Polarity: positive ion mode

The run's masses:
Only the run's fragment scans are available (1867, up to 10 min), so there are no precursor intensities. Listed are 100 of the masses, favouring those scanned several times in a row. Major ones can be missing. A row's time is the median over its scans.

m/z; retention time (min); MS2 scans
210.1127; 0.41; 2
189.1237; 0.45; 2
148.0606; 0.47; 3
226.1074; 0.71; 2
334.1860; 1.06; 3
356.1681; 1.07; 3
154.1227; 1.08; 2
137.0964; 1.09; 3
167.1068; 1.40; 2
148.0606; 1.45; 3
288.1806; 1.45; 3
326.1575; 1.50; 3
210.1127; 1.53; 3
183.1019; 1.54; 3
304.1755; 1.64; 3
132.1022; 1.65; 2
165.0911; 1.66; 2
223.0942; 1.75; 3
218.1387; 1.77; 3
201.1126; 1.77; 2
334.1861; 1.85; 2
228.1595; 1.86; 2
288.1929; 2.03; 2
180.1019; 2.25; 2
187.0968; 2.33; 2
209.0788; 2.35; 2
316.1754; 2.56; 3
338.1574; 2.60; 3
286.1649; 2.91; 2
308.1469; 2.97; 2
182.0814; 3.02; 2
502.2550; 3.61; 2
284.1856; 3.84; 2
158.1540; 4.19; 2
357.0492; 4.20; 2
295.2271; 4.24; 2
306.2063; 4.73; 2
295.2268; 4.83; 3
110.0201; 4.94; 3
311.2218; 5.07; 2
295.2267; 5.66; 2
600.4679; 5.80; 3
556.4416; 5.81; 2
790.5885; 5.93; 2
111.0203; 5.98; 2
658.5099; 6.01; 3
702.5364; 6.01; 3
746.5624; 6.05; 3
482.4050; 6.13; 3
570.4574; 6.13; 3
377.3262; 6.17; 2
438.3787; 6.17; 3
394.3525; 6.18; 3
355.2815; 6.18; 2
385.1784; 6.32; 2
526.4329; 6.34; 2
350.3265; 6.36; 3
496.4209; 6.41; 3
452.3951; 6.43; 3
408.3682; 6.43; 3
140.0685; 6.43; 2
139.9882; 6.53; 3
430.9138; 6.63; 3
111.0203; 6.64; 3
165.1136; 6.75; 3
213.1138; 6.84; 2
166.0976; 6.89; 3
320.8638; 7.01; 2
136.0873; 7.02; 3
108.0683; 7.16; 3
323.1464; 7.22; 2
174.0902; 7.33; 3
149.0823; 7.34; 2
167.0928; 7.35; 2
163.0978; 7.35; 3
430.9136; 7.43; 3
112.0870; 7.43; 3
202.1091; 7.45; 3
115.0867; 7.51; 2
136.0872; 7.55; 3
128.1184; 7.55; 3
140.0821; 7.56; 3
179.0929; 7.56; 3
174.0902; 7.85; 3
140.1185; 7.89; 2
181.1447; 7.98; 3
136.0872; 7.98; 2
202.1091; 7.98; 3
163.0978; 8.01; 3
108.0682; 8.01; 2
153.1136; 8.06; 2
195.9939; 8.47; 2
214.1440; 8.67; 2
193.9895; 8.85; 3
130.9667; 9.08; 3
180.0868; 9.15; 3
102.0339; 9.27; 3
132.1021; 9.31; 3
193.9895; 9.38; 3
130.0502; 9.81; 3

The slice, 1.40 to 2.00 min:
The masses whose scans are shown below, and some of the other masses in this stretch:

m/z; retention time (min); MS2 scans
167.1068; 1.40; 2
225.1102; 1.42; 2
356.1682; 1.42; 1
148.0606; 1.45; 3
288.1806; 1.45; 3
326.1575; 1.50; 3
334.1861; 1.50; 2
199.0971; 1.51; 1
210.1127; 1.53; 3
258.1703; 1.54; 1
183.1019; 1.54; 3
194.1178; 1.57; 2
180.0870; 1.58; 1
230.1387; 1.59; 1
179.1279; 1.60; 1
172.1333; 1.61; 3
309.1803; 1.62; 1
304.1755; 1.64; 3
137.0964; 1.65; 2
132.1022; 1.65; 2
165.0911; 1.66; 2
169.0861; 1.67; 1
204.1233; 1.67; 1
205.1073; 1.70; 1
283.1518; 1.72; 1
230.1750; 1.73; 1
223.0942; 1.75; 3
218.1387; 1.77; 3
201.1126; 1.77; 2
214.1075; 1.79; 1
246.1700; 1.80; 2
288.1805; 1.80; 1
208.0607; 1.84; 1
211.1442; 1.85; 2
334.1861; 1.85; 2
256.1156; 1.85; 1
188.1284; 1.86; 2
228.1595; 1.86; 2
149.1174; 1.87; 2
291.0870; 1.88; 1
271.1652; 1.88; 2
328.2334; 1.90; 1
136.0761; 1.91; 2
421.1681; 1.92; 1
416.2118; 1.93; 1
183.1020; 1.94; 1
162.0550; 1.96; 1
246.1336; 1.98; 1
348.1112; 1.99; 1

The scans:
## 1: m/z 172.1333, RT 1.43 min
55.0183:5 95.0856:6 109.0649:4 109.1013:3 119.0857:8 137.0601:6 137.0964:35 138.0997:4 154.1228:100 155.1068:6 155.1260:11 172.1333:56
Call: Level 2: gabapentin | C9H17NO2 | [M+H]+ | NCC1(CC(=O)O)CCCCC1.
Fragment ions: 55.0183: C3H3O+ | 95.0856: C7H11+ (loss of C2H7NO2) | 109.1013: C8H13+ (loss of CH5NO2) | 119.0857: C9H11+ (loss of 2 H2O + NH3) | 137.0964: C9H13O+ (loss of H2O + NH3) | 154.1228: C9H16NO+ (loss of H2O) | 155.1068: C9H15O2+ (loss of NH3) | 172.1333: C9H18NO2+ precursor

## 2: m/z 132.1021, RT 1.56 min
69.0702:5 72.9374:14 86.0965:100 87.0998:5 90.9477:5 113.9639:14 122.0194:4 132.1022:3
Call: Likely formula C6H13NO2 ([M+H]+, ion C6H14NO2+). Class: Carboxylic acids and derivatives.
Chance of each structure for C6H13NO2 [M+H]+: Leucine, CC(C)CC(N)C(=O)O (0.23) | Isoleucine, CCC(C)C(N)C(=O)O (0.12) | Norleucine, CCCCC(N)C(=O)O (0.05) | something else (0.60)
Fragment ions: 69.0702: C5H9+ (loss of CH5NO2) | 86.0965: C5H12N+ (loss of CH2O2) | 132.1022: C6H14NO2+ precursor

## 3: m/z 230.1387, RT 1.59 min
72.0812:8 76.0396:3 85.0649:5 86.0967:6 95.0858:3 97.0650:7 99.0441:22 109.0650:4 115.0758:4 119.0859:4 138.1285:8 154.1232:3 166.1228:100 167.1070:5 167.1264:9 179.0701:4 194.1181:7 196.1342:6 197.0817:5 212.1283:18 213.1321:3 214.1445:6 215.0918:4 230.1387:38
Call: Likely formula C11H19NO4 ([M+H]+, ion C11H20NO4+). Class: Carboxylic acids and derivatives.
Chance of each structure for C11H19NO4 [M+H]+: O=C(O)CNCC1(CC(=O)O)CCCCC1 (in silico) (0.13) | CCCCCCC(=CC(=O)O)NCC(=O)O (in silico) (0.03) | something else (0.84)
Fragment ions: 72.0812: C4H10N+ | 85.0649: C5H9O+ | 86.0967: C5H12N+ | 97.0650: C6H9O+ | 99.0441: C5H7O2+ | 119.0859: C9H11+ | 138.1285: C9H16N+ (loss of C2H4O4) | 166.1228: C10H16NO+ (loss of CH2O2 + H2O) | 167.1070: C10H15O2+ (loss of CH5NO2) | 194.1181: C11H16NO2+ (loss of 2 H2O) | 212.1283: C11H18NO3+ (loss of H2O) | 230.1387: C11H20NO4+ precursor

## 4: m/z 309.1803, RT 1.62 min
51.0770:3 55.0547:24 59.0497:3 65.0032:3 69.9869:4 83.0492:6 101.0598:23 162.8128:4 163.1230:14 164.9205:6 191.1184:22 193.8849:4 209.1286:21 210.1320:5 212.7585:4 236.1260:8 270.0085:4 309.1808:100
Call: The ion is C16H25N2O4+.
Fragment ions: 55.0547: C4H7+ | 59.0497: C3H7O+ | 65.0032: C4HO+ | 83.0492: C5H7O+ | 101.0598: C5H9O2+ | 163.1230: C10H15N2+ | 191.1184: C11H15N2O+ | 209.1286: C11H17N2O2+ | 309.1808: C16H25N2O4+ precursor

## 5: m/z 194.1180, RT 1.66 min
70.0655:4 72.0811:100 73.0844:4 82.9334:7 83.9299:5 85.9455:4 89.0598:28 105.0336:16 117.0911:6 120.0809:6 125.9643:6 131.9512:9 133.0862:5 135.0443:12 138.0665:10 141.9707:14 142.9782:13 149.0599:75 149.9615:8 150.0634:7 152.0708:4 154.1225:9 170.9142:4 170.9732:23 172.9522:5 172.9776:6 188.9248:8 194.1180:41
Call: Likely formula C11H15NO2 ([M+H]+, ion C11H16NO2+).
Chance of each structure for C11H15NO2 [M+H]+: 2-(Dimethylamino)ethyl benzoate, CN(C)CCOC(=O)c1ccccc1 (0.40) | something else (0.60)
Fragment ions: 72.0811: C4H10N+ | 105.0336: C7H5O+ (loss of C4H11NO) | 117.0911: C6H13O2+ (loss of C5H3N) | 120.0809: C8H10N+ (loss of C3H6O2) | 135.0443: C8H7O2+ (loss of C3H9N) | 149.0599: C9H9O2+ (loss of C2H7N) | 152.0708: C8H10NO2+ (loss of C3H6) | 194.1180: C11H16NO2+ precursor

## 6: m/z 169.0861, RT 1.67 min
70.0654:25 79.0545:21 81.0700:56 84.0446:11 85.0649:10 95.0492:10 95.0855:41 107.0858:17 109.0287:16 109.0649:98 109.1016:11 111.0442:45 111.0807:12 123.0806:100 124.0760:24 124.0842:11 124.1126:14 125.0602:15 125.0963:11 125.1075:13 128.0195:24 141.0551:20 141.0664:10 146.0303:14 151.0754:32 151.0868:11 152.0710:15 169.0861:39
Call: The ion is best explained as C9H13O3+.
Fragment ions: 79.0545: C6H7+ (loss of C3H6O3) | 81.0700: C6H9+ (loss of C3H4O3) | 85.0649: C5H9O+ (loss of C4H4O2) | 95.0492: C6H7O+ (loss of C3H6O2) | 95.0855: C7H11+ (loss of C2H2O3) | 107.0858: C8H11+ (loss of CH2O3) | 109.0287: C6H5O2+ (loss of C3H8O) | 109.0649: C7H9O+ (loss of C2H4O2) | 111.0442: C6H7O2+ (loss of C3H6O) | 111.0807: C7H11O+ (loss of C2H2O2) | 123.0806: C8H11O+ (loss of CH2O2) | 125.0602: C7H9O2+ (loss of C2H4O) | 125.0963: C8H13O+ (loss of CO2) | 141.0551: C7H9O3+ (loss of C2H4) | 151.0754: C9H11O2+ (loss of H2O) | 169.0861: C9H13O3+ precursor

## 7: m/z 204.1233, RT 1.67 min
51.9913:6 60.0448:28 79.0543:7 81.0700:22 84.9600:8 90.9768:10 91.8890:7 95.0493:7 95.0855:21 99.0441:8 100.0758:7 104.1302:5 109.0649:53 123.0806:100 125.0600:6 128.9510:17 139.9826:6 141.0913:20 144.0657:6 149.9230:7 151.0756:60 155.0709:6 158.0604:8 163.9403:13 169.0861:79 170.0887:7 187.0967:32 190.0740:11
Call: The ion is C9H18NO4+.
Fragment ions: 79.0543: C6H7+ | 81.0700: C6H9+ | 95.0493: C6H7O+ | 95.0855: C7H11+ | 99.0441: C5H7O2+ | 109.0649: C7H9O+ | 123.0806: C8H11O+ | 125.0600: C7H9O2+ | 141.0913: C8H13O2+ (loss of CH5NO2) | 151.0756: C9H11O2+ (loss of 2 H2O + NH3) | 155.0709: C8H11O3+ | 169.0861: C9H13O3+ (loss of H2O + NH3) | 187.0967: C9H15O4+ (loss of NH3)

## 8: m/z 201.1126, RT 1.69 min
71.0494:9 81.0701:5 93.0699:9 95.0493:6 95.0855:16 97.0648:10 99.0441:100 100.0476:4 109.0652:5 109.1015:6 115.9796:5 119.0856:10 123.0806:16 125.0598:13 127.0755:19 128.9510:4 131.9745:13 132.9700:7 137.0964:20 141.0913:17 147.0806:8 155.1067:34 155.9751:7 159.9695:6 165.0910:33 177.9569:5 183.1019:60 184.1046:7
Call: The ion is C10H17O4+.
Fragment ions: 71.0494: C4H7O+ | 81.0701: C6H9+ | 93.0699: C7H9+ | 95.0493: C6H7O+ | 95.0855: C7H11+ | 97.0648: C6H9O+ | 99.0441: C5H7O2+ | 109.0652: C7H9O+ (loss of C3H8O3) | 109.1015: C8H13+ (loss of C2H4O4) | 119.0856: C9H11+ | 123.0806: C8H11O+ (loss of C2H6O3) | 125.0598: C7H9O2+ (loss of C3H8O2) | 127.0755: C7H11O2+ (loss of C3H6O2) | 137.0964: C9H13O+ (loss of CH2O2 + H2O) | 141.0913: C8H13O2+ (loss of C2H4O2) | 147.0806: C10H11O+ (loss of 3 H2O) | 155.1067: C9H15O2+ (loss of CH2O2) | 165.0910: C10H13O2+ (loss of 2 H2O) | 183.1019: C10H15O3+ (loss of H2O)

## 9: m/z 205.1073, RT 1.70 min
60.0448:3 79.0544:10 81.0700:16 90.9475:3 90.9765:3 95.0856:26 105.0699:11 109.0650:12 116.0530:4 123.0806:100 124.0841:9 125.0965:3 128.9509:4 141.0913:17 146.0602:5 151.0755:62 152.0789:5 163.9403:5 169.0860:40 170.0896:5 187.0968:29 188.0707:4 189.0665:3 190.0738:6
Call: Likely formula C9H16O5 ([M+H]+, ion C9H17O5+).
Fragment ions: 79.0544: C6H7+ | 81.0700: C6H9+ | 95.0856: C7H11+ | 105.0699: C8H9+ | 109.0650: C7H9O+ | 123.0806: C8H11O+ | 141.0913: C8H13O2+ (loss of CH2O2 + H2O) | 151.0755: C9H11O2+ (loss of 3 H2O) | 169.0860: C9H13O3+ (loss of 2 H2O) | 187.0968: C9H15O4+ (loss of H2O)

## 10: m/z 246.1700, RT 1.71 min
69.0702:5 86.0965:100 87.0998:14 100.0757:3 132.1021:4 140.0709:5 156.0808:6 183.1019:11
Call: The ion is C12H24NO4+. Class: Carboxylic acids and derivatives.
Fragment ions: 69.0702: C5H9+ | 86.0965: C5H12N+ | 183.1019: C10H15O3+

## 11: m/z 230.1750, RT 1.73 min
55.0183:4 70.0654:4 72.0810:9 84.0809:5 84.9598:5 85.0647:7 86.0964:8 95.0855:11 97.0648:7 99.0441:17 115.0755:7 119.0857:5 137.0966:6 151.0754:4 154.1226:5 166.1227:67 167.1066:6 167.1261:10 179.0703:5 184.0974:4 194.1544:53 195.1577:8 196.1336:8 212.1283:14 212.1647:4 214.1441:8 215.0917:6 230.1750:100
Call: Likely formula C12H23NO3 ([M+H]+, ion C12H24NO3+).
Chance of each structure for C12H23NO3 [M+H]+: O=C(O)CC1(CNCCCO)CCCCC1 (in silico) (0.11) | something else (0.89)
Fragment ions: 55.0183: C3H3O+ | 70.0654: C4H8N+ | 72.0810: C4H10N+ | 84.0809: C5H10N+ | 85.0647: C5H9O+ | 86.0964: C5H12N+ | 95.0855: C7H11+ | 97.0648: C6H9O+ | 99.0441: C5H7O2+ | 115.0755: C6H11O2+ | 119.0857: C9H11+ | 137.0966: C9H13O+ | 154.1226: C9H16NO+ (loss of C3H8O2) | 166.1227: C10H16NO+ | 167.1066: C10H15O2+ | 194.1544: C12H20NO+ (loss of 2 H2O) | 196.1336: C11H18NO2+ | 212.1647: C12H22NO2+ (loss of H2O) | 214.1441: C11H20NO3+ (loss of CH4) | 230.1750: C12H24NO3+ precursor

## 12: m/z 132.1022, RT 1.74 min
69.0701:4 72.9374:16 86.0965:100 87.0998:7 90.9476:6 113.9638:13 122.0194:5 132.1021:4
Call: Likely formula C6H13NO2 ([M+H]+, ion C6H14NO2+). Class: Carboxylic acids and derivatives.
Chance of each structure for C6H13NO2 [M+H]+: Leucine, CC(C)CC(N)C(=O)O (0.23) | Isoleucine, CCC(C)C(N)C(=O)O (0.12) | Norleucine, CCCCC(N)C(=O)O (0.05) | something else (0.60)
Fragment ions: 69.0701: C5H9+ (loss of CH5NO2) | 86.0965: C5H12N+ (loss of CH2O2) | 132.1021: C6H14NO2+ precursor

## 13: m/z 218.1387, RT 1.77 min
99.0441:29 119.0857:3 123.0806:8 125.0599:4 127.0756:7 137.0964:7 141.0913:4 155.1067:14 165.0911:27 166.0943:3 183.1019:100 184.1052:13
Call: Likely formula C10H16O4 ([M+NH4]+, ion C10H20NO4+).
Chance of each structure for C10H16O4 [M+NH4]+: 6,9-dioxo-decanoic acid, CC(=O)CCC(=O)CCCCC(=O)O (0.18) | something else (0.82)
Fragment ions: 99.0441: C5H7O2+ | 123.0806: C8H11O+ | 125.0599: C7H9O2+ | 127.0756: C7H11O2+ (loss of C3H9NO2) | 137.0964: C9H13O+ | 141.0913: C8H13O2+ (loss of C2H7NO2) | 155.1067: C9H15O2+ (loss of CH5NO2) | 165.0911: C10H13O2+ (loss of 2 H2O + NH3) | 183.1019: C10H15O3+ (loss of H2O + NH3)

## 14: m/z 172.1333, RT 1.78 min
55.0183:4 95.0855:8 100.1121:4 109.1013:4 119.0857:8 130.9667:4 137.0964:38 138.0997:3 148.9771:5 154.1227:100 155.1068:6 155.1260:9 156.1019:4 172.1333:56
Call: [M+H]+, C9H17NO2, C(=O)(O)CC1(CN)CCCCC1, gabapentin [level 2].
Fragment ions: 55.0183: C3H3O+ | 95.0855: C7H11+ (loss of C2H7NO2) | 109.1013: C8H13+ (loss of CH5NO2) | 119.0857: C9H11+ (loss of 2 H2O + NH3) | 137.0964: C9H13O+ (loss of H2O + NH3) | 154.1227: C9H16NO+ (loss of H2O) | 155.1068: C9H15O2+ (loss of NH3) | 172.1333: C9H18NO2+ precursor

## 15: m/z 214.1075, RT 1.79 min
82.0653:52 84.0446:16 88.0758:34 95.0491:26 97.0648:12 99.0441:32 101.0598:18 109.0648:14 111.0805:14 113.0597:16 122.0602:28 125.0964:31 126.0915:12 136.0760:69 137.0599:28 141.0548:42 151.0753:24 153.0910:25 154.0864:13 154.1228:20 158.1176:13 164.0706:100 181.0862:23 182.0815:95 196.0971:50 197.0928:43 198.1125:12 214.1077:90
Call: The ion is C10H16NO4+.
Fragment ions: 82.0653: C5H8N+ | 84.0446: C4H6NO+ | 88.0758: C4H10NO+ | 95.0491: C6H7O+ | 97.0648: C6H9O+ | 99.0441: C5H7O2+ | 101.0598: C5H9O2+ | 109.0648: C7H9O+ | 111.0805: C7H11O+ | 113.0597: C6H9O2+ | 122.0602: C7H8NO+ (loss of C3H8O3) | 125.0964: C8H13O+ (loss of C2H3NO3) | 126.0915: C7H12NO+ (loss of C3H4O3) | 136.0760: C8H10NO+ (loss of C2H6O3) | 137.0599: C8H9O2+ (loss of C2H7NO2) | 141.0548: C7H9O3+ (loss of C3H7NO) | 151.0753: C9H11O2+ (loss of CH5NO2) | 153.0910: C9H13O2+ (loss of CH3NO2) | 154.0864: C8H12NO2+ (loss of C2H4O2) | 158.1176: C8H16NO2+ (loss of C2O2) | 164.0706: C9H10NO2+ | 182.0815: C9H12NO3+ (loss of CH4O) | 196.0971: C10H14NO3+ (loss of H2O) | 214.1077: C10H16NO4+ precursor

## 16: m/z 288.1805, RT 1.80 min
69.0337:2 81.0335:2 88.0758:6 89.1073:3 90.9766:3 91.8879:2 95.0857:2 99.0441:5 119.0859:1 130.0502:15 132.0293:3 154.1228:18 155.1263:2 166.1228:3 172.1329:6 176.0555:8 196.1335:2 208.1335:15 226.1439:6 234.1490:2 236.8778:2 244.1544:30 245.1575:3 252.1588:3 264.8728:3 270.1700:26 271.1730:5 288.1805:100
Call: Tentative composition C14H26NO5+.
Fragment ions: 69.0337: C4H5O+ | 81.0335: C5H5O+ | 88.0758: C4H10NO+ | 95.0857: C7H11+ | 99.0441: C5H7O2+ | 119.0859: C9H11+ | 130.0502: C5H8NO3+ | 132.0293: C4H6NO4+ | 154.1228: C9H16NO+ | 166.1228: C10H16NO+ | 172.1329: C9H18NO2+ | 176.0555: C6H10NO5+ | 196.1335: C11H18NO2+ (loss of C3H8O3) | 208.1335: C12H18NO2+ | 226.1439: C12H20NO3+ (loss of C2H6O2) | 234.1490: C14H20NO2+ (loss of 3 H2O) | 244.1544: C12H22NO4+ (loss of C2H4O) | 252.1588: C14H22NO3+ (loss of 2 H2O) | 270.1700: C14H24NO4+ (loss of H2O) | 288.1805: C14H26NO5+ precursor

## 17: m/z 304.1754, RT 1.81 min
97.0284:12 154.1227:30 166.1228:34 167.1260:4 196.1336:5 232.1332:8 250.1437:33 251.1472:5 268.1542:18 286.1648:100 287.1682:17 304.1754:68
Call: Likely formula C14H25NO6 ([M+H]+, ion C14H26NO6+).
Chance of each structure for C14H25NO6 [M+H]+: O=C(O)CC1(CNCC2(O)OCC(O)C2O)CCCCC1 (in silico) (0.14) | CC(C)CC1CC(=O)N(CC2(O)OCC(O)C(O)C2O)C1 (0.03) | something else (0.83)
Fragment ions: 97.0284: C5H5O2+ | 154.1227: C9H16NO+ | 166.1228: C10H16NO+ | 196.1336: C11H18NO2+ | 232.1332: C14H18NO2+ | 250.1437: C14H20NO3+ (loss of 3 H2O) | 268.1542: C14H22NO4+ (loss of 2 H2O) | 286.1648: C14H24NO5+ (loss of H2O) | 304.1754: C14H26NO6+ precursor

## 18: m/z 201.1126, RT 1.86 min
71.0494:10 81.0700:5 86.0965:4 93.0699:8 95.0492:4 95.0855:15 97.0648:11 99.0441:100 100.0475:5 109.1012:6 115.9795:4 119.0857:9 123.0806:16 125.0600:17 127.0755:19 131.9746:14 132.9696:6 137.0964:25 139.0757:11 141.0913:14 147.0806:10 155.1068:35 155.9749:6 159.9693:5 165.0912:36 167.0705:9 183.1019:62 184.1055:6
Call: Comes out with scan 13, and together they fit one molecule, C10H16O4, as [M+NH4]+ there and [M+H]+ here. That would make the ion C10H17O4+.
Fragment ions: 71.0494: C4H7O+ | 81.0700: C6H9+ | 93.0699: C7H9+ | 95.0492: C6H7O+ | 95.0855: C7H11+ | 97.0648: C6H9O+ | 99.0441: C5H7O2+ | 109.1012: C8H13+ (loss of C2H4O4) | 119.0857: C9H11+ | 123.0806: C8H11O+ (loss of C2H6O3) | 125.0600: C7H9O2+ (loss of C3H8O2) | 127.0755: C7H11O2+ (loss of C3H6O2) | 137.0964: C9H13O+ (loss of CH2O2 + H2O) | 139.0757: C8H11O2+ (loss of C2H6O2) | 141.0913: C8H13O2+ (loss of C2H4O2) | 147.0806: C10H11O+ (loss of 3 H2O) | 155.1068: C9H15O2+ (loss of CH2O2) | 165.0912: C10H13O2+ (loss of 2 H2O) | 167.0705: C9H11O3+ | 183.1019: C10H15O3+ (loss of H2O)

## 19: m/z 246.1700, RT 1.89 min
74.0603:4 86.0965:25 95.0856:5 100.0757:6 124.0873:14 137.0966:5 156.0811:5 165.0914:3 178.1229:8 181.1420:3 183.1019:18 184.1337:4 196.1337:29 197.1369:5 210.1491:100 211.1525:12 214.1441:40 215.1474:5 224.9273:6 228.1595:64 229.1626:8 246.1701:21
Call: The ion is C12H24NO4+.
Fragment ions: 74.0603: C3H8NO+ | 86.0965: C5H12N+ | 95.0856: C7H11+ | 100.0757: C5H10NO+ | 137.0966: C9H13O+ | 178.1229: C11H16NO+ | 183.1019: C10H15O3+ | 196.1337: C11H18NO2+ | 210.1491: C12H20NO2+ (loss of 2 H2O) | 214.1441: C11H20NO3+ (loss of CH4O) | 228.1595: C12H22NO3+ (loss of H2O) | 246.1701: C12H24NO4+ precursor

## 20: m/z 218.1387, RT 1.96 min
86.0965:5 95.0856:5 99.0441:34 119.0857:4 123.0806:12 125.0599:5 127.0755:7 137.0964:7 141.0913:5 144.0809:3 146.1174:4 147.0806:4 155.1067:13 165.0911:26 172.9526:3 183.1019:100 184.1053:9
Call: The ion is C10H20NO4+.
Fragment ions: 95.0856: C7H11+ | 99.0441: C5H7O2+ | 123.0806: C8H11O+ | 125.0599: C7H9O2+ | 127.0755: C7H11O2+ (loss of C3H9NO2) | 137.0964: C9H13O+ | 141.0913: C8H13O2+ (loss of C2H7NO2) | 155.1067: C9H15O2+ (loss of CH5NO2) | 165.0911: C10H13O2+ (loss of 2 H2O + NH3) | 183.1019: C10H15O3+ (loss of H2O + NH3)

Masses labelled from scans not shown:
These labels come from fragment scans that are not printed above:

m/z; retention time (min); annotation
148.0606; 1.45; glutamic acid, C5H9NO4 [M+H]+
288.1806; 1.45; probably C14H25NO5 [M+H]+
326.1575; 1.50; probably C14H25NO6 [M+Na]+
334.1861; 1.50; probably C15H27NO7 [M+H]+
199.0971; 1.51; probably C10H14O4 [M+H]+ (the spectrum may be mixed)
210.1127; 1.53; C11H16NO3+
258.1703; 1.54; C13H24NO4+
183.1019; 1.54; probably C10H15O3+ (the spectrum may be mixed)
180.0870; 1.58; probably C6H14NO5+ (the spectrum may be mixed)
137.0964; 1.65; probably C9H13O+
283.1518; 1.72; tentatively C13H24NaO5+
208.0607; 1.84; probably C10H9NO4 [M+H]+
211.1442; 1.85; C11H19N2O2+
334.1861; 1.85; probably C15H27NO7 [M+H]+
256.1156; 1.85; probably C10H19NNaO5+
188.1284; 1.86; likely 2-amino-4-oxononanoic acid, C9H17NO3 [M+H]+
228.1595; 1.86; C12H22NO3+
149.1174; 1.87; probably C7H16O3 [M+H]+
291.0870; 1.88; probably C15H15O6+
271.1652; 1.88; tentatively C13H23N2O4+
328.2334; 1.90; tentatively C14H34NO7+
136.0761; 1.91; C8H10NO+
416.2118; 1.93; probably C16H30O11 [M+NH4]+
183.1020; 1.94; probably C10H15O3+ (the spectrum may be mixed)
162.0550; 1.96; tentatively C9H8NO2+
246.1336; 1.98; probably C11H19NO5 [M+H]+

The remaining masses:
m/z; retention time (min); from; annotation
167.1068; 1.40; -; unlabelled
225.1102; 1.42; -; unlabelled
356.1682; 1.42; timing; probably [M+Na]+ of the molecule that gives 334.1861 (C15H27NO7)
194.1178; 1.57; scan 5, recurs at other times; probably C11H15NO2 [M+H]+ (perhaps background, or a peak's tail)
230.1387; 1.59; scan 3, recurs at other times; probably C11H19NO4 [M+H]+ (perhaps background, or a peak's tail)
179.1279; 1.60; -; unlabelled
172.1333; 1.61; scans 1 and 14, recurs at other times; putatively gabapentin, C9H17NO2 [M+H]+ (perhaps background, or a peak's tail)
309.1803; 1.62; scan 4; C16H25N2O4+
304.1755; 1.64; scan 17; probably C14H25NO6 [M+H]+
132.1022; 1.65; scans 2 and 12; probably C6H13NO2 [M+H]+
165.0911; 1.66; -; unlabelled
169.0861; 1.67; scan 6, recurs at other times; C9H13O3+ (perhaps background, or a peak's tail)
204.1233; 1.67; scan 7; C9H18NO4+
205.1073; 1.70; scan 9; probably C9H16O5 [M+H]+
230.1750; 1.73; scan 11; probably C12H23NO3 [M+H]+
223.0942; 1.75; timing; probably [M+Na]+ of the molecule that gives 218.1387 (C10H16O4)
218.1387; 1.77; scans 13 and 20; probably C10H16O4 [M+NH4]+
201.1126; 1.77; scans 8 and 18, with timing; probably [M+H]+ of the molecule that gives 218.1387 (C10H16O4)
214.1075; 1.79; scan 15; C10H16NO4+
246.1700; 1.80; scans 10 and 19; C12H24NO4+
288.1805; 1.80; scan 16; tentatively C14H26NO5+
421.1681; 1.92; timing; probably [M+Na]+ of the molecule that gives 416.2118 (C16H30O11)
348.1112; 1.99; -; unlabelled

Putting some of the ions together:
- At 1.50 min, 2 masses probably come from one molecule, C15H27NO7: 334.1861 [M+H]+ and 356.1682 [M+Na]+.
- At 1.77 min, 3 masses probably come from one molecule, C10H16O4: 218.1387 [M+NH4]+, 201.1126 [M+H]+ and 223.0942 [M+Na]+.
- At 1.93 min, 2 masses probably come from one molecule, C16H30O11: 416.2118 [M+NH4]+ and 421.1681 [M+Na]+.